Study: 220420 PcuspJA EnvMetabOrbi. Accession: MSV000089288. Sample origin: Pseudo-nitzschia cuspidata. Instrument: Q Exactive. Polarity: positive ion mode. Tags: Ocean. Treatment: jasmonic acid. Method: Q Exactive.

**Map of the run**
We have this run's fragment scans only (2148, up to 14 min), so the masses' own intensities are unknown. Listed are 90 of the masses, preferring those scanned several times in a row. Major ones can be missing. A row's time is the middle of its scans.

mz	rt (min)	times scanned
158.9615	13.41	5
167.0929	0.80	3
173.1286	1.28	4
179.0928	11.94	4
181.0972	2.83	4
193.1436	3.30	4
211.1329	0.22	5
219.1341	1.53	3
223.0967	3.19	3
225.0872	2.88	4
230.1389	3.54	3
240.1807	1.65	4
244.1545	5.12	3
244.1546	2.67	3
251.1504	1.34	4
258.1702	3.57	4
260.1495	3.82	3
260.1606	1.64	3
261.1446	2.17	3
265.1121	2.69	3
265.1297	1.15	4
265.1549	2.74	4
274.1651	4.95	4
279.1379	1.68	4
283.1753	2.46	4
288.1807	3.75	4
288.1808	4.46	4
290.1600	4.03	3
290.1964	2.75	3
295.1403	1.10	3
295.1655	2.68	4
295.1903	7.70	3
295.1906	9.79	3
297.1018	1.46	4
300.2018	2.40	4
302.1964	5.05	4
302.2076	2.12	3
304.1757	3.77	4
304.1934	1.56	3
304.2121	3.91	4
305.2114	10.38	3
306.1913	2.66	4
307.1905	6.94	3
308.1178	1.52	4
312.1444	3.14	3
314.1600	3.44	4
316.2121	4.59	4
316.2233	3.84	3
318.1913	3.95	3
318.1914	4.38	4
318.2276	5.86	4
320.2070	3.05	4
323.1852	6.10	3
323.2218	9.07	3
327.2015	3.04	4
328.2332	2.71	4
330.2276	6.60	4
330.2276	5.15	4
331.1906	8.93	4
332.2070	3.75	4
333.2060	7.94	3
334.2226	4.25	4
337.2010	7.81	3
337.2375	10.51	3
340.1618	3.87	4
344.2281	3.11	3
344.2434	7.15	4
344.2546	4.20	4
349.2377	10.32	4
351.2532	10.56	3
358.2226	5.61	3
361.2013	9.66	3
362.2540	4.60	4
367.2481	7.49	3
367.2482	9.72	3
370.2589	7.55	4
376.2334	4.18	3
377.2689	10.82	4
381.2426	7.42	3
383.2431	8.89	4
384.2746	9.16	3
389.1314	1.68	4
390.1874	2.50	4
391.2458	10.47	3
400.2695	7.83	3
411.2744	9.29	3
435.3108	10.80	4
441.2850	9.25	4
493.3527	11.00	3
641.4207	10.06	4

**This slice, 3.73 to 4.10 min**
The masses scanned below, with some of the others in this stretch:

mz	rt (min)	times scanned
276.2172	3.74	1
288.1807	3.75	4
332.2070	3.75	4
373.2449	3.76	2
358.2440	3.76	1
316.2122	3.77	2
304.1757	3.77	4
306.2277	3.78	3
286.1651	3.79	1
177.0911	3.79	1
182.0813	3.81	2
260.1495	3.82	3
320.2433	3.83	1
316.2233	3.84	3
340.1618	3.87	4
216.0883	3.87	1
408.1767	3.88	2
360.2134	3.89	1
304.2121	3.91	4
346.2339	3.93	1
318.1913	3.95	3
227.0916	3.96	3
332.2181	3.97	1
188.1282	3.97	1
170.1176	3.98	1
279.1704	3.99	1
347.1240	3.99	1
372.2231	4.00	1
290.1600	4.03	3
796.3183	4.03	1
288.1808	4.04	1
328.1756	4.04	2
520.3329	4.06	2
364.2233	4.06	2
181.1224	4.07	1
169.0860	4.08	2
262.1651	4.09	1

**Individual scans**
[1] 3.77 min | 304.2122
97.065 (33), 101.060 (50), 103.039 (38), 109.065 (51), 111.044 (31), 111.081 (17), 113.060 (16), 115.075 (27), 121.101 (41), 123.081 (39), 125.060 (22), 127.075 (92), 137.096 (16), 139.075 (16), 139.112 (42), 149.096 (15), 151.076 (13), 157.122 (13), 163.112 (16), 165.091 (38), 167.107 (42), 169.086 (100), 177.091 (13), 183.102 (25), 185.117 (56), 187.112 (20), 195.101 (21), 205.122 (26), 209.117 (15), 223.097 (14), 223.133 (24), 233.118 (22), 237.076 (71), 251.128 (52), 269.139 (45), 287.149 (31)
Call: Ion formula probably C15H30NO5+.
Peak assignments:
  97.065 = C6H9O+
  101.060 = C5H9O2+
  103.039 = C4H7O3+
  109.065 = C7H9O+
  111.044 = C6H7O2+
  111.081 = C7H11O+ (loss of C8H19NO4)
  113.060 = C6H9O2+ (loss of C9H21NO3)
  115.075 = C6H11O2+ (loss of C9H19NO3)
  125.060 = C7H9O2+
  127.075 = C7H11O2+ (loss of C8H19NO3)
  139.075 = C8H11O2+
  139.112 = C9H15O+ (loss of C6H15NO4)
  149.096 = C10H13O+
  151.076 = C9H11O2+
  157.122 = C9H17O2+ (loss of C6H13NO3)
  163.112 = C11H15O+
  165.091 = C10H13O2+
  167.107 = C10H15O2+
  185.117 = C10H17O3+ (loss of C5H13NO2)
  187.112 = C13H15O+
  205.122 = C13H17O2+
  209.117 = C12H17O3+
  223.133 = C13H19O3+

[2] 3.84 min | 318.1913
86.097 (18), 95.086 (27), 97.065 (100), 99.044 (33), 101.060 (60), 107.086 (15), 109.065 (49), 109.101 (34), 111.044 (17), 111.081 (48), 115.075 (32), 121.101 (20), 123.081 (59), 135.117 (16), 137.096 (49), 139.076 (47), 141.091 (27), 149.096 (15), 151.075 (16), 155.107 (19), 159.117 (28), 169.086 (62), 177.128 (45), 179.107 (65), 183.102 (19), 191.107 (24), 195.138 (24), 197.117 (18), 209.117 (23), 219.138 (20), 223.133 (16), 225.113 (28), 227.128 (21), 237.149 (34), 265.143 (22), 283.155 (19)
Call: Likely formula C15H24O6 ([M+NH4]+, ion C15H28NO6+).
Peak assignments:
  95.086 = C7H11+
  97.065 = C6H9O+
  99.044 = C5H7O2+
  101.060 = C5H9O2+
  107.086 = C8H11+
  109.065 = C7H9O+
  109.101 = C8H13+
  111.044 = C6H7O2+
  111.081 = C7H11O+
  115.075 = C6H11O2+
  135.117 = C10H15+ (loss of C5H13NO6)
  139.076 = C8H11O2+ (loss of C7H17NO4)
  141.091 = C8H13O2+ (loss of C7H15NO4)
  149.096 = C10H13O+
  151.075 = C9H11O2+
  155.107 = C9H15O2+ (loss of C6H13NO4)
  159.117 = C12H15+
  169.086 = C9H13O3+ (loss of C6H15NO3)
  177.128 = C12H17O+
  183.102 = C10H15O3+ (loss of C5H13NO3)
  191.107 = C12H15O2+
  195.138 = C12H19O2+ (loss of C3H9NO4)
  197.117 = C11H17O3+ (loss of C4H11NO3)
  209.117 = C12H17O3+
  219.138 = C14H19O2+
  223.133 = C13H19O3+
  225.113 = C12H17O4+
  227.128 = C12H19O4+ (loss of C3H9NO2)
  237.149 = C14H21O3+
  265.143 = C15H21O4+ (loss of 2 H2O + NH3)
  283.155 = C15H23O5+ (loss of H2O + NH3)

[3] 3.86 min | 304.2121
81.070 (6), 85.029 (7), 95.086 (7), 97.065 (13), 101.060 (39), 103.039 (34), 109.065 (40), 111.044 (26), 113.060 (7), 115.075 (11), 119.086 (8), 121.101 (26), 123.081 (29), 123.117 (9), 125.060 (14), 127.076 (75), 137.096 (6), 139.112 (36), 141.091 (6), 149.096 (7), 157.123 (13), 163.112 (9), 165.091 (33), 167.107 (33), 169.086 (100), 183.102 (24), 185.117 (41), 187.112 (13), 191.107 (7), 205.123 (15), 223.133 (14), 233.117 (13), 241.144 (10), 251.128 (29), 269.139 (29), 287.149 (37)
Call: Ion formula probably C15H30NO5+.
Peak assignments:
  81.070 = C6H9+
  85.029 = C4H5O2+
  95.086 = C7H11+
  97.065 = C6H9O+
  101.060 = C5H9O2+
  103.039 = C4H7O3+
  109.065 = C7H9O+
  111.044 = C6H7O2+
  113.060 = C6H9O2+ (loss of C9H21NO3)
  115.075 = C6H11O2+ (loss of C9H19NO3)
  119.086 = C9H11+
  123.117 = C9H15+ (loss of C6H15NO5)
  125.060 = C7H9O2+
  127.076 = C7H11O2+ (loss of C8H19NO3)
  139.112 = C9H15O+ (loss of C6H15NO4)
  141.091 = C8H13O2+ (loss of C7H17NO3)
  149.096 = C10H13O+
  157.123 = C9H17O2+ (loss of C6H13NO3)
  163.112 = C11H15O+
  165.091 = C10H13O2+
  167.107 = C10H15O2+
  185.117 = C10H17O3+ (loss of C5H13NO2)
  187.112 = C13H15O+
  191.107 = C12H15O2+
  205.123 = C13H17O2+
  223.133 = C13H19O3+
  241.144 = C13H21O4+

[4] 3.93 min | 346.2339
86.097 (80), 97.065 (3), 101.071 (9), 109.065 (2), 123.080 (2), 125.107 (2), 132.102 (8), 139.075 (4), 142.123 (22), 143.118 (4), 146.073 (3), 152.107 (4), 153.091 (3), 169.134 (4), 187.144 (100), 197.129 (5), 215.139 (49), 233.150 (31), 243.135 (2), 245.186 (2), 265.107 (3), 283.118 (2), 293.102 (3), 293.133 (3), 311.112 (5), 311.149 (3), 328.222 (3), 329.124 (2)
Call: Likely formula C16H31N3O5 ([M+H]+, ion C16H32N3O5+). Class: Polypeptides.
Ranked candidates for C16H31N3O5 [M+H]+:
  0.13 Thr-Ile-Ile, CCC(C)C(NC(=O)C(NC(=O)C(N)C(C)O)C(C)CC)C(=O)O
  0.07 Thr-Ile-Leu, CCC(C)C(NC(=O)C(N)C(C)O)C(=O)NC(CC(C)C)C(=O)O
  0.05 Thr-Leu-Ile, CCC(C)C(NC(=O)C(CC(C)C)NC(=O)C(N)C(C)O)C(=O)O
  0.75 not listed
Peak assignments:
  86.097 = C5H12N+
  101.071 = C4H9N2O+
  132.102 = C6H14NO2+
  142.123 = C8H16NO+
  143.118 = C7H15N2O+
  169.134 = C9H17N2O+ (loss of C7H15NO4)
  187.144 = C9H19N2O2+ (loss of C7H13NO3)
  197.129 = C10H17N2O2+ (loss of C6H15NO3)
  215.139 = C10H19N2O3+ (loss of C6H13NO2)
  233.150 = C10H21N2O4+ (loss of C6H11NO)

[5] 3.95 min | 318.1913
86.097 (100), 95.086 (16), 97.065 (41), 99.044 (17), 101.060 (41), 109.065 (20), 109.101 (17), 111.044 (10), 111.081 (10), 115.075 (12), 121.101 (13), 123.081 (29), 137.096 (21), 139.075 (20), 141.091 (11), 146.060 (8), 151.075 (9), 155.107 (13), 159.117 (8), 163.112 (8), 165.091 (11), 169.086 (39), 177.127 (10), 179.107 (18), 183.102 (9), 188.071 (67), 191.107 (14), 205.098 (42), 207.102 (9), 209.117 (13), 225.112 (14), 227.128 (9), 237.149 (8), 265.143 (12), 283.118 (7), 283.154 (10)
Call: Ion formula C15H28NO6+; adduct and structure open. This scan alone may not settle the call.
Peak assignments:
  95.086 = C7H11+
  97.065 = C6H9O+
  99.044 = C5H7O2+
  101.060 = C5H9O2+
  109.065 = C7H9O+
  109.101 = C8H13+
  111.044 = C6H7O2+
  111.081 = C7H11O+
  115.075 = C6H11O2+
  139.075 = C8H11O2+ (loss of C7H17NO4)
  141.091 = C8H13O2+ (loss of C7H15NO4)
  151.075 = C9H11O2+
  155.107 = C9H15O2+ (loss of C6H13NO4)
  159.117 = C12H15+
  163.112 = C11H15O+
  165.091 = C10H13O2+
  169.086 = C9H13O3+ (loss of C6H15NO3)
  177.127 = C12H17O+
  183.102 = C10H15O3+ (loss of C5H13NO3)
  191.107 = C12H15O2+
  209.117 = C12H17O3+
  225.112 = C12H17O4+
  227.128 = C12H19O4+ (loss of C3H9NO2)
  237.149 = C14H21O3+
  265.143 = C15H21O4+ (loss of 2 H2O + NH3)
  283.154 = C15H23O5+ (loss of H2O + NH3)

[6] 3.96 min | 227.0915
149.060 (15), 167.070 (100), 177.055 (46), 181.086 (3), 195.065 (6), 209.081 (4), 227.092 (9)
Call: Ion formula C11H15O5+; adduct and structure open.
Peak assignments:
  149.060 = C9H9O2+ (loss of C2H6O3)
  167.070 = C9H11O3+ (loss of C2H4O2)
  177.055 = C10H9O3+
  195.065 = C10H11O4+ (loss of CH4O)
  227.092 = precursor

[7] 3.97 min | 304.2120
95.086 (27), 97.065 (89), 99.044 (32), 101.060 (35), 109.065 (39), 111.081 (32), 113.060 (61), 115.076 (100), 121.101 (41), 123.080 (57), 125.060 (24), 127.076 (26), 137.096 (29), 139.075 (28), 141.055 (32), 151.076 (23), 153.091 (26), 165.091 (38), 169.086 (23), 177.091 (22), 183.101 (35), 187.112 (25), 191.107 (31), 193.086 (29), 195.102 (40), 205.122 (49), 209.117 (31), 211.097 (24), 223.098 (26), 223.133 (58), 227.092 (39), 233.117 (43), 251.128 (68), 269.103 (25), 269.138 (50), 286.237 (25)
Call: Ion formula probably C15H30NO5+.
Peak assignments:
  95.086 = C7H11+
  97.065 = C6H9O+
  99.044 = C5H7O2+
  101.060 = C5H9O2+
  109.065 = C7H9O+
  111.081 = C7H11O+ (loss of C8H19NO4)
  113.060 = C6H9O2+ (loss of C9H21NO3)
  115.076 = C6H11O2+ (loss of C9H19NO3)
  125.060 = C7H9O2+
  127.076 = C7H11O2+ (loss of C8H19NO3)
  139.075 = C8H11O2+
  141.055 = C7H9O3+
  151.076 = C9H11O2+
  153.091 = C9H13O2+
  165.091 = C10H13O2+
  187.112 = C13H15O+
  191.107 = C12H15O2+
  205.122 = C13H17O2+
  209.117 = C12H17O3+
  223.133 = C13H19O3+

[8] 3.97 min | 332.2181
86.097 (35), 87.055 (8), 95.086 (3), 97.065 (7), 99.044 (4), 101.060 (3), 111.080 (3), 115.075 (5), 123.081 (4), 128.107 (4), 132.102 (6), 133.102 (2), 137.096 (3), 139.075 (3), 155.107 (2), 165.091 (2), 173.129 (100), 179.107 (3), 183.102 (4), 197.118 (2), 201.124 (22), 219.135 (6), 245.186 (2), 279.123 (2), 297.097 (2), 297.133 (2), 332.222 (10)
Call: Likely formula C15H29N3O5 ([M+H]+, ion C15H30N3O5+). Class: Carboxylic acids and derivatives.
Ranked candidates for C15H29N3O5 [M+H]+:
  0.16 Ser-Ile-Ile, CCC(C)C(NC(=O)C(NC(=O)C(N)CO)C(C)CC)C(=O)O
  0.10 Ser-Ile-Leu, CCC(C)C(NC(=O)C(N)CO)C(=O)NC(CC(C)C)C(=O)O
  0.04 Ser-Leu-Leu, CC(C)CC(NC(=O)C(CC(C)C)NC(=O)C(N)CO)C(=O)O
  0.04 Ser-Leu-Ile, CCC(C)C(NC(=O)C(CC(C)C)NC(=O)C(N)CO)C(=O)O
  0.66 not listed
Peak assignments:
  86.097 = C5H12N+
  87.055 = C3H7N2O+
  97.065 = C6H9O+
  115.075 = C6H11O2+
  132.102 = C6H14NO2+
  173.129 = C8H17N2O2+ (loss of C7H13NO3)
  201.124 = C9H17N2O3+ (loss of C6H13NO2)
  219.135 = C9H19N2O4+ (loss of C6H11NO)
  332.222 = precursor

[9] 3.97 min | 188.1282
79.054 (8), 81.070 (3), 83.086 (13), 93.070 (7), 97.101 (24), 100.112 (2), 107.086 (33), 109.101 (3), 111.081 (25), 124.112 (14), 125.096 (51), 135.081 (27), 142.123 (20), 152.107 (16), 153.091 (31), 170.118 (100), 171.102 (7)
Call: Tentatively 9-amino-9-oxononanoic acid, NC(=O)CCCCCCCC(=O)O (C9H17NO3, [M+H]+). Class: Fatty Acyls.
Ranked candidates for C9H17NO3 [M+H]+:
  0.53 9-amino-9-oxononanoic acid, NC(=O)CCCCCCCC(=O)O
  0.07 8-amino-7-oxononanoic acid, CC(N)C(=O)CCCCCC(=O)O
  0.05 8-amino-2-methyl-8-oxooctanoic acid, CC(CCCCCC(N)=O)C(=O)O
  0.35 not listed
Peak assignments:
  79.054 = C6H7+
  83.086 = C6H11+ (loss of C3H7NO3)
  93.070 = C7H9+
  97.101 = C7H13+ (loss of C2H5NO3)
  107.086 = C8H11+
  111.081 = C7H11O+ (loss of C2H7NO2)
  124.112 = C8H14N+ (loss of CH2O2 + H2O)
  125.096 = C8H13O+ (loss of CH5NO2)
  135.081 = C9H11O+ (loss of 2 H2O + NH3)
  142.123 = C8H16NO+ (loss of CH2O2)
  152.107 = C9H14NO+ (loss of 2 H2O)
  153.091 = C9H13O2+ (loss of H2O + NH3)
  170.118 = C9H16NO2+ (loss of H2O)
  171.102 = C9H15O3+ (loss of NH3)

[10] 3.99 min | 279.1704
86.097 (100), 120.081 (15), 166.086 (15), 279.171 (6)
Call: Tentatively H-Leu-Phe-OH, CC(C)CC(N)C(=O)NC(Cc1ccccc1)C(=O)O or a related isomer (C15H22N2O3, [M+H]+). Class: Carboxylic acids and derivatives.
Peak assignments:
  86.097 = C5H12N+ (loss of C10H11NO3)
  120.081 = C8H10N+ (loss of C7H13NO3)
  166.086 = C9H12NO2+ (loss of C6H11NO)
  279.171 = precursor

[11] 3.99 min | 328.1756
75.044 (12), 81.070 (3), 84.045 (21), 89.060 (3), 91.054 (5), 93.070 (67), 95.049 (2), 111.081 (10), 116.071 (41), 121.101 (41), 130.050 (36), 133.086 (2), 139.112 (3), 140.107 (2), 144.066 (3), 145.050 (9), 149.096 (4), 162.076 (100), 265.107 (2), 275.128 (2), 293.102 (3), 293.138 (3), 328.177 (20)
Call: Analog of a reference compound (CC(=CCNC(CCC(=O)O)C(=O)O)CCC=C(C)C(=O)O); mass difference +14.0157, +CH2. Likely C16H25NO6, observed as [M+H]+. Suggests one more CH2 (methylated form or homolog).
Peak assignments:
  75.044 = C3H7O2+
  81.070 = C6H9+
  84.045 = C4H6NO+
  89.060 = C4H9O2+
  91.054 = C7H7+
  93.070 = C7H9+
  95.049 = C6H7O+
  111.081 = C7H11O+
  116.071 = C5H10NO2+
  130.050 = C5H8NO3+ (loss of C11H18O3)
  139.112 = C9H15O+ (loss of C7H11NO5)
  144.066 = C6H10NO3+ (loss of C10H16O3)
  149.096 = C10H13O+ (loss of C6H13NO5)
  162.076 = C6H12NO4+ (loss of C10H14O2)
  328.177 = precursor

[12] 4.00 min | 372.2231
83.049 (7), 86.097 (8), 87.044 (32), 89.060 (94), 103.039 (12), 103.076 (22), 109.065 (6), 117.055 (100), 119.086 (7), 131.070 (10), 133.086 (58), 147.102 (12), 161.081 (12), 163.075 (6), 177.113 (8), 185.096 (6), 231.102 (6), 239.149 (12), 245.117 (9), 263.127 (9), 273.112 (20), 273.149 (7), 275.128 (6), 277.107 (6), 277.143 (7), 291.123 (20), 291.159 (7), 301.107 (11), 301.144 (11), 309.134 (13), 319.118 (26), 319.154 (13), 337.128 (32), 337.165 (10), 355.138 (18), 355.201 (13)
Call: Tentatively COC(=O)COCCOCCOCCOCCOCCOCCO or a related isomer (C15H30O9, [M+NH4]+). Class: Carboxylic acids and derivatives.
Ranked candidates for C15H30O9 [M+NH4]+:
  0.16 COC(=O)COCCOCCOCCOCCOCCOCCO
  0.04 O=C(O)CCOCCOCCOCCOCCOCCOCCO
  0.80 not listed
Peak assignments:
  83.049 = C5H7O+
  87.044 = C4H7O2+
  89.060 = C4H9O2+
  103.039 = C4H7O3+
  103.076 = C5H11O2+
  109.065 = C7H9O+
  117.055 = C5H9O3+
  119.086 = C9H11+
  131.070 = C6H11O3+
  147.102 = C7H15O3+
  161.081 = C7H13O4+
  163.075 = C10H11O2+
  177.113 = C8H17O4+ (loss of C7H17NO5)
  185.096 = C13H13O+
  239.149 = C10H23O6+ (loss of C5H11NO3)

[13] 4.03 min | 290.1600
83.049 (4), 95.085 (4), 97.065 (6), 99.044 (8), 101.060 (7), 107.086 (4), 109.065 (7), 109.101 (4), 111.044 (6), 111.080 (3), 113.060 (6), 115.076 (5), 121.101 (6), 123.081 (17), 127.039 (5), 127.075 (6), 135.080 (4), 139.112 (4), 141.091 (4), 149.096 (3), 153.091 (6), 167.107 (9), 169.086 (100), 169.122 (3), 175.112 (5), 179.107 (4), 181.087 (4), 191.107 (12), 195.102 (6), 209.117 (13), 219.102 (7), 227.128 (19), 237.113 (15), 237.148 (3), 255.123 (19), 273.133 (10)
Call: Ion formula C13H24NO6+; adduct and structure open.
Peak assignments:
  97.065 = C6H9O+ (loss of C7H15NO5)
  99.044 = C5H7O2+ (loss of C8H17NO4)
  101.060 = C5H9O2+ (loss of C8H15NO4)
  109.065 = C7H9O+ (loss of C6H15NO5)
  111.044 = C6H7O2+ (loss of C7H17NO4)
  113.060 = C6H9O2+ (loss of C7H15NO4)
  115.076 = C6H11O2+ (loss of C7H13NO4)
  127.039 = C6H7O3+ (loss of C7H17NO3)
  127.075 = C7H11O2+ (loss of C6H13NO4)
  139.112 = C9H15O+ (loss of C4H9NO5)
  153.091 = C9H13O2+ (loss of C4H11NO4)
  167.107 = C10H15O2+ (loss of C3H9NO4)
  169.086 = C9H13O3+ (loss of C4H11NO3)
  175.112 = C12H15O+
  179.107 = C11H15O2+
  181.087 = C10H13O3+
  191.107 = C12H15O2+
  195.102 = C11H15O3+
  209.117 = C12H17O3+
  219.102 = C13H15O3+
  227.128 = C12H19O4+ (loss of CH5NO2)
  237.113 = C13H17O4+ (loss of 2 H2O + NH3)
  255.123 = C13H19O5+ (loss of H2O + NH3)
  273.133 = C13H21O6+ (loss of NH3)

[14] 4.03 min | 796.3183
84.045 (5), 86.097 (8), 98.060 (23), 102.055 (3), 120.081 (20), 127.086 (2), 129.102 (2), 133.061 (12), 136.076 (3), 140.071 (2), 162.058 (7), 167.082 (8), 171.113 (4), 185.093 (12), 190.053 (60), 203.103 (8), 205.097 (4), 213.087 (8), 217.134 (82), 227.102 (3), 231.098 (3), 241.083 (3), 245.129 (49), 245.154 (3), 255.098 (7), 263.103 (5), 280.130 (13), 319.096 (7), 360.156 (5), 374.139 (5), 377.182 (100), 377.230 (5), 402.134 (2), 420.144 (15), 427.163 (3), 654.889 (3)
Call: Low-mass fragments fit 167.082 C8H11N2O2+, 120.081 C8H10N+, 98.060 C5H8NO+, 86.097 C5H12N+, 84.045 C4H6NO+. Often a marker: 120.081 (phenylalanine immonium); isomers are possible.

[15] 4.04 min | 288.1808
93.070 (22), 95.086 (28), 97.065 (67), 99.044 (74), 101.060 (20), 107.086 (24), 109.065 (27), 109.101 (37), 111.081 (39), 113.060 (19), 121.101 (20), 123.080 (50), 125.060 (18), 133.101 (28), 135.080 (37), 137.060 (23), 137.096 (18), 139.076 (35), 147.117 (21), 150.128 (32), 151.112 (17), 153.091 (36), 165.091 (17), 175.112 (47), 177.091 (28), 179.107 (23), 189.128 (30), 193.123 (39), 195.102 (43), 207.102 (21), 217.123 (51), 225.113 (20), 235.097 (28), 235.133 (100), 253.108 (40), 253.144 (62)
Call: Ion formula C14H26NO5+; adduct and structure open.
Peak assignments:
  93.070 = C7H9+ (loss of C7H17NO5)
  95.086 = C7H11+ (loss of C7H15NO5)
  97.065 = C6H9O+ (loss of C8H17NO4)
  99.044 = C5H7O2+ (loss of C9H19NO3)
  101.060 = C5H9O2+ (loss of C9H17NO3)
  107.086 = C8H11+ (loss of C6H15NO5)
  109.065 = C7H9O+ (loss of C7H17NO4)
  109.101 = C8H13+ (loss of C6H13NO5)
  111.081 = C7H11O+ (loss of C7H15NO4)
  113.060 = C6H9O2+ (loss of C8H17NO3)
  125.060 = C7H9O2+ (loss of C7H17NO3)
  135.080 = C9H11O+
  137.060 = C8H9O2+
  139.076 = C8H11O2+ (loss of C6H15NO3)
  147.117 = C11H15+
  150.128 = C10H16N+ (loss of C4H10O5)
  151.112 = C10H15O+ (loss of C4H11NO4)
  153.091 = C9H13O2+ (loss of C5H13NO3)
  175.112 = C12H15O+
  177.091 = C11H13O2+
  179.107 = C11H15O2+
  189.128 = C13H17O+
  193.123 = C12H17O2+
  195.102 = C11H15O3+
  207.102 = C12H15O3+
  217.123 = C14H17O2+
  225.113 = C12H17O4+
  235.133 = C14H19O3+ (loss of 2 H2O + NH3)
  253.144 = C14H21O4+ (loss of H2O + NH3)

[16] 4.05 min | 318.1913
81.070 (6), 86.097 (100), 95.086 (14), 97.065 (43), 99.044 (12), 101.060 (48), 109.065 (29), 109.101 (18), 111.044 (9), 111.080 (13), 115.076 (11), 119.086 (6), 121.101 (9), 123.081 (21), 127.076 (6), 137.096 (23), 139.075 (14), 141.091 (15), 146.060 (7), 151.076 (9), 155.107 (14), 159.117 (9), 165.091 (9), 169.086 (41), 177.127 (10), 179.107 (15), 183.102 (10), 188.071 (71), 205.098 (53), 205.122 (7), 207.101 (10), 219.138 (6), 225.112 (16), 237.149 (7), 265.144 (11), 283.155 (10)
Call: Ion formula probably C15H28NO6+. This spectrum alone may not be enough to confirm it.
Peak assignments:
  81.070 = C6H9+
  95.086 = C7H11+
  97.065 = C6H9O+
  99.044 = C5H7O2+
  101.060 = C5H9O2+
  109.065 = C7H9O+
  109.101 = C8H13+
  111.044 = C6H7O2+
  111.080 = C7H11O+
  115.076 = C6H11O2+
  119.086 = C9H11+
  127.076 = C7H11O2+ (loss of C8H17NO4)
  139.075 = C8H11O2+ (loss of C7H17NO4)
  141.091 = C8H13O2+ (loss of C7H15NO4)
  151.076 = C9H11O2+
  155.107 = C9H15O2+ (loss of C6H13NO4)
  159.117 = C12H15+
  165.091 = C10H13O2+
  169.086 = C9H13O3+ (loss of C6H15NO3)
  177.127 = C12H17O+
  183.102 = C10H15O3+ (loss of C5H13NO3)
  205.122 = C13H17O2+
  219.138 = C14H19O2+
  225.112 = C12H17O4+
  237.149 = C14H21O3+
  265.144 = C15H21O4+ (loss of 2 H2O + NH3)
  283.155 = C15H23O5+ (loss of H2O + NH3)

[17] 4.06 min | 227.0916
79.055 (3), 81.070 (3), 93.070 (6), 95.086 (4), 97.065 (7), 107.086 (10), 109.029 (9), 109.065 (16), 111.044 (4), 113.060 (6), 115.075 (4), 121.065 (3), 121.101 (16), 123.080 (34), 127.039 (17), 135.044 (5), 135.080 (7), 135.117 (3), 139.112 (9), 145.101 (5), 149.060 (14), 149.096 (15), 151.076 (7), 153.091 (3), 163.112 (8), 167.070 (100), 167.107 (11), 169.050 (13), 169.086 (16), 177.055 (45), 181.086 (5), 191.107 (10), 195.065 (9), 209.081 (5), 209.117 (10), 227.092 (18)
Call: Ion formula C11H15O5+; adduct and structure open.
Peak assignments:
  93.070 = C7H9+ (loss of C4H6O5)
  97.065 = C6H9O+ (loss of C5H6O4)
  107.086 = C8H11+ (loss of C3H4O5)
  109.029 = C6H5O2+ (loss of C5H10O3)
  109.065 = C7H9O+ (loss of C4H6O4)
  111.044 = C6H7O2+ (loss of C5H8O3)
  113.060 = C6H9O2+ (loss of C5H6O3)
  115.075 = C6H11O2+ (loss of C5H4O3)
  127.039 = C6H7O3+ (loss of C5H8O2)
  135.044 = C8H7O2+ (loss of C3H8O3)
  135.080 = C9H11O+ (loss of C2H4O4)
  139.112 = C9H15O+ (loss of C2O4)
  149.060 = C9H9O2+ (loss of C2H6O3)
  149.096 = C10H13O+ (loss of CH2O4)
  151.076 = C9H11O2+ (loss of C2H4O3)
  167.070 = C9H11O3+ (loss of C2H4O2)
  169.050 = C8H9O4+ (loss of C3H6O)
  169.086 = C9H13O3+ (loss of C2H2O2)
  177.055 = C10H9O3+
  181.086 = C10H13O3+ (loss of CH2O2)
  195.065 = C10H11O4+ (loss of CH4O)
  209.081 = C11H13O4+ (loss of H2O)
  227.092 = precursor

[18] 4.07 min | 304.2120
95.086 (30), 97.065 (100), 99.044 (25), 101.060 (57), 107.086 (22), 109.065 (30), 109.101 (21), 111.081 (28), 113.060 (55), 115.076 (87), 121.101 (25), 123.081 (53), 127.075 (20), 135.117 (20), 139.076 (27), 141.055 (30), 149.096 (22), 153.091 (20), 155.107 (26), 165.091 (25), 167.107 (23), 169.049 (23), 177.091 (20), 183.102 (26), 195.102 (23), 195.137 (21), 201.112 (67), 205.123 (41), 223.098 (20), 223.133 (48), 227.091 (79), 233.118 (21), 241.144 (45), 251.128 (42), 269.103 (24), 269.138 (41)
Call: Ion formula probably C15H30NO5+.
Peak assignments:
  95.086 = C7H11+
  97.065 = C6H9O+
  99.044 = C5H7O2+
  101.060 = C5H9O2+
  107.086 = C8H11+
  109.065 = C7H9O+
  109.101 = C8H13+ (loss of C7H17NO5)
  111.081 = C7H11O+ (loss of C8H19NO4)
  113.060 = C6H9O2+ (loss of C9H21NO3)
  115.076 = C6H11O2+ (loss of C9H19NO3)
  127.075 = C7H11O2+ (loss of C8H19NO3)
  135.117 = C10H15+
  139.076 = C8H11O2+
  141.055 = C7H9O3+
  149.096 = C10H13O+
  153.091 = C9H13O2+
  155.107 = C9H15O2+ (loss of C6H15NO3)
  165.091 = C10H13O2+
  167.107 = C10H15O2+
  195.137 = C12H19O2+
  201.112 = C10H17O4+ (loss of C5H13NO)
  205.123 = C13H17O2+
  223.133 = C13H19O3+
  241.144 = C13H21O4+

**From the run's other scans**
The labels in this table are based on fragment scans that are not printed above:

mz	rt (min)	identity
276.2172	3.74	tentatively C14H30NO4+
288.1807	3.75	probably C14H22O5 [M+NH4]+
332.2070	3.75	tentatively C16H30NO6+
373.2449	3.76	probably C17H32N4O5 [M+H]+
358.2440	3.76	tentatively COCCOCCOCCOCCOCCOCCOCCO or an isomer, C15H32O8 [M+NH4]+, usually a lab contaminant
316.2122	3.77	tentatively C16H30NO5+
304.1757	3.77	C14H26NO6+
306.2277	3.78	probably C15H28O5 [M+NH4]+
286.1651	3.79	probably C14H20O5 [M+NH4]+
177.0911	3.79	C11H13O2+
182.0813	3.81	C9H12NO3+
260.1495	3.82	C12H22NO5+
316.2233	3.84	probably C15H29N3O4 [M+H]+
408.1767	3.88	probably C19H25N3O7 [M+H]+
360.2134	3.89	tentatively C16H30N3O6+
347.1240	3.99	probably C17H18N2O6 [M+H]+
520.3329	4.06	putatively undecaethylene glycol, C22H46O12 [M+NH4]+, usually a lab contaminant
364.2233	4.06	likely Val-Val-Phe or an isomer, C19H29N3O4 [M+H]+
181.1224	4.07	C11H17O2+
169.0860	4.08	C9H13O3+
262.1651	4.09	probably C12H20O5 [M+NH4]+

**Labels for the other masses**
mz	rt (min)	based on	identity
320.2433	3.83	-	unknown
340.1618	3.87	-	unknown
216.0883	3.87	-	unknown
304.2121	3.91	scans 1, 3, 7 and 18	tentatively C15H30NO5+
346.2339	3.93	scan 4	probably C16H31N3O5 [M+H]+
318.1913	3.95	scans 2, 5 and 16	probably C15H24O6 [M+NH4]+
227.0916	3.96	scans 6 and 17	C11H15O5+
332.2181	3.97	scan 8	probably C15H29N3O5 [M+H]+
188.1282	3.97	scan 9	tentatively 9-amino-9-oxononanoic acid, C9H17NO3 [M+H]+
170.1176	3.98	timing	probably [M+H-H2O]+ of the molecule that gives 188.1282 (tentatively 9-amino-9-oxononanoic acid)
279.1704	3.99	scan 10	tentatively H-Leu-Phe-OH or an isomer, C15H22N2O3 [M+H]+
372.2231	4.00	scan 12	tentatively COC(=O)COCCOCCOCCOCCOCCOCCO or an isomer, C15H30O9 [M+NH4]+, usually a lab contaminant
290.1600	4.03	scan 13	C13H24NO6+
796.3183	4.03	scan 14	unknown
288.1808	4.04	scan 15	C14H26NO5+
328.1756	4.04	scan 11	probably C16H25NO6 [M+H]+

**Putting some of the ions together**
- At 3.97 min, 2 masses probably come from one molecule, tentatively 9-amino-9-oxononanoic acid (C9H17NO3): 188.1282 [M+H]+ and 170.1176 [M+H-H2O]+.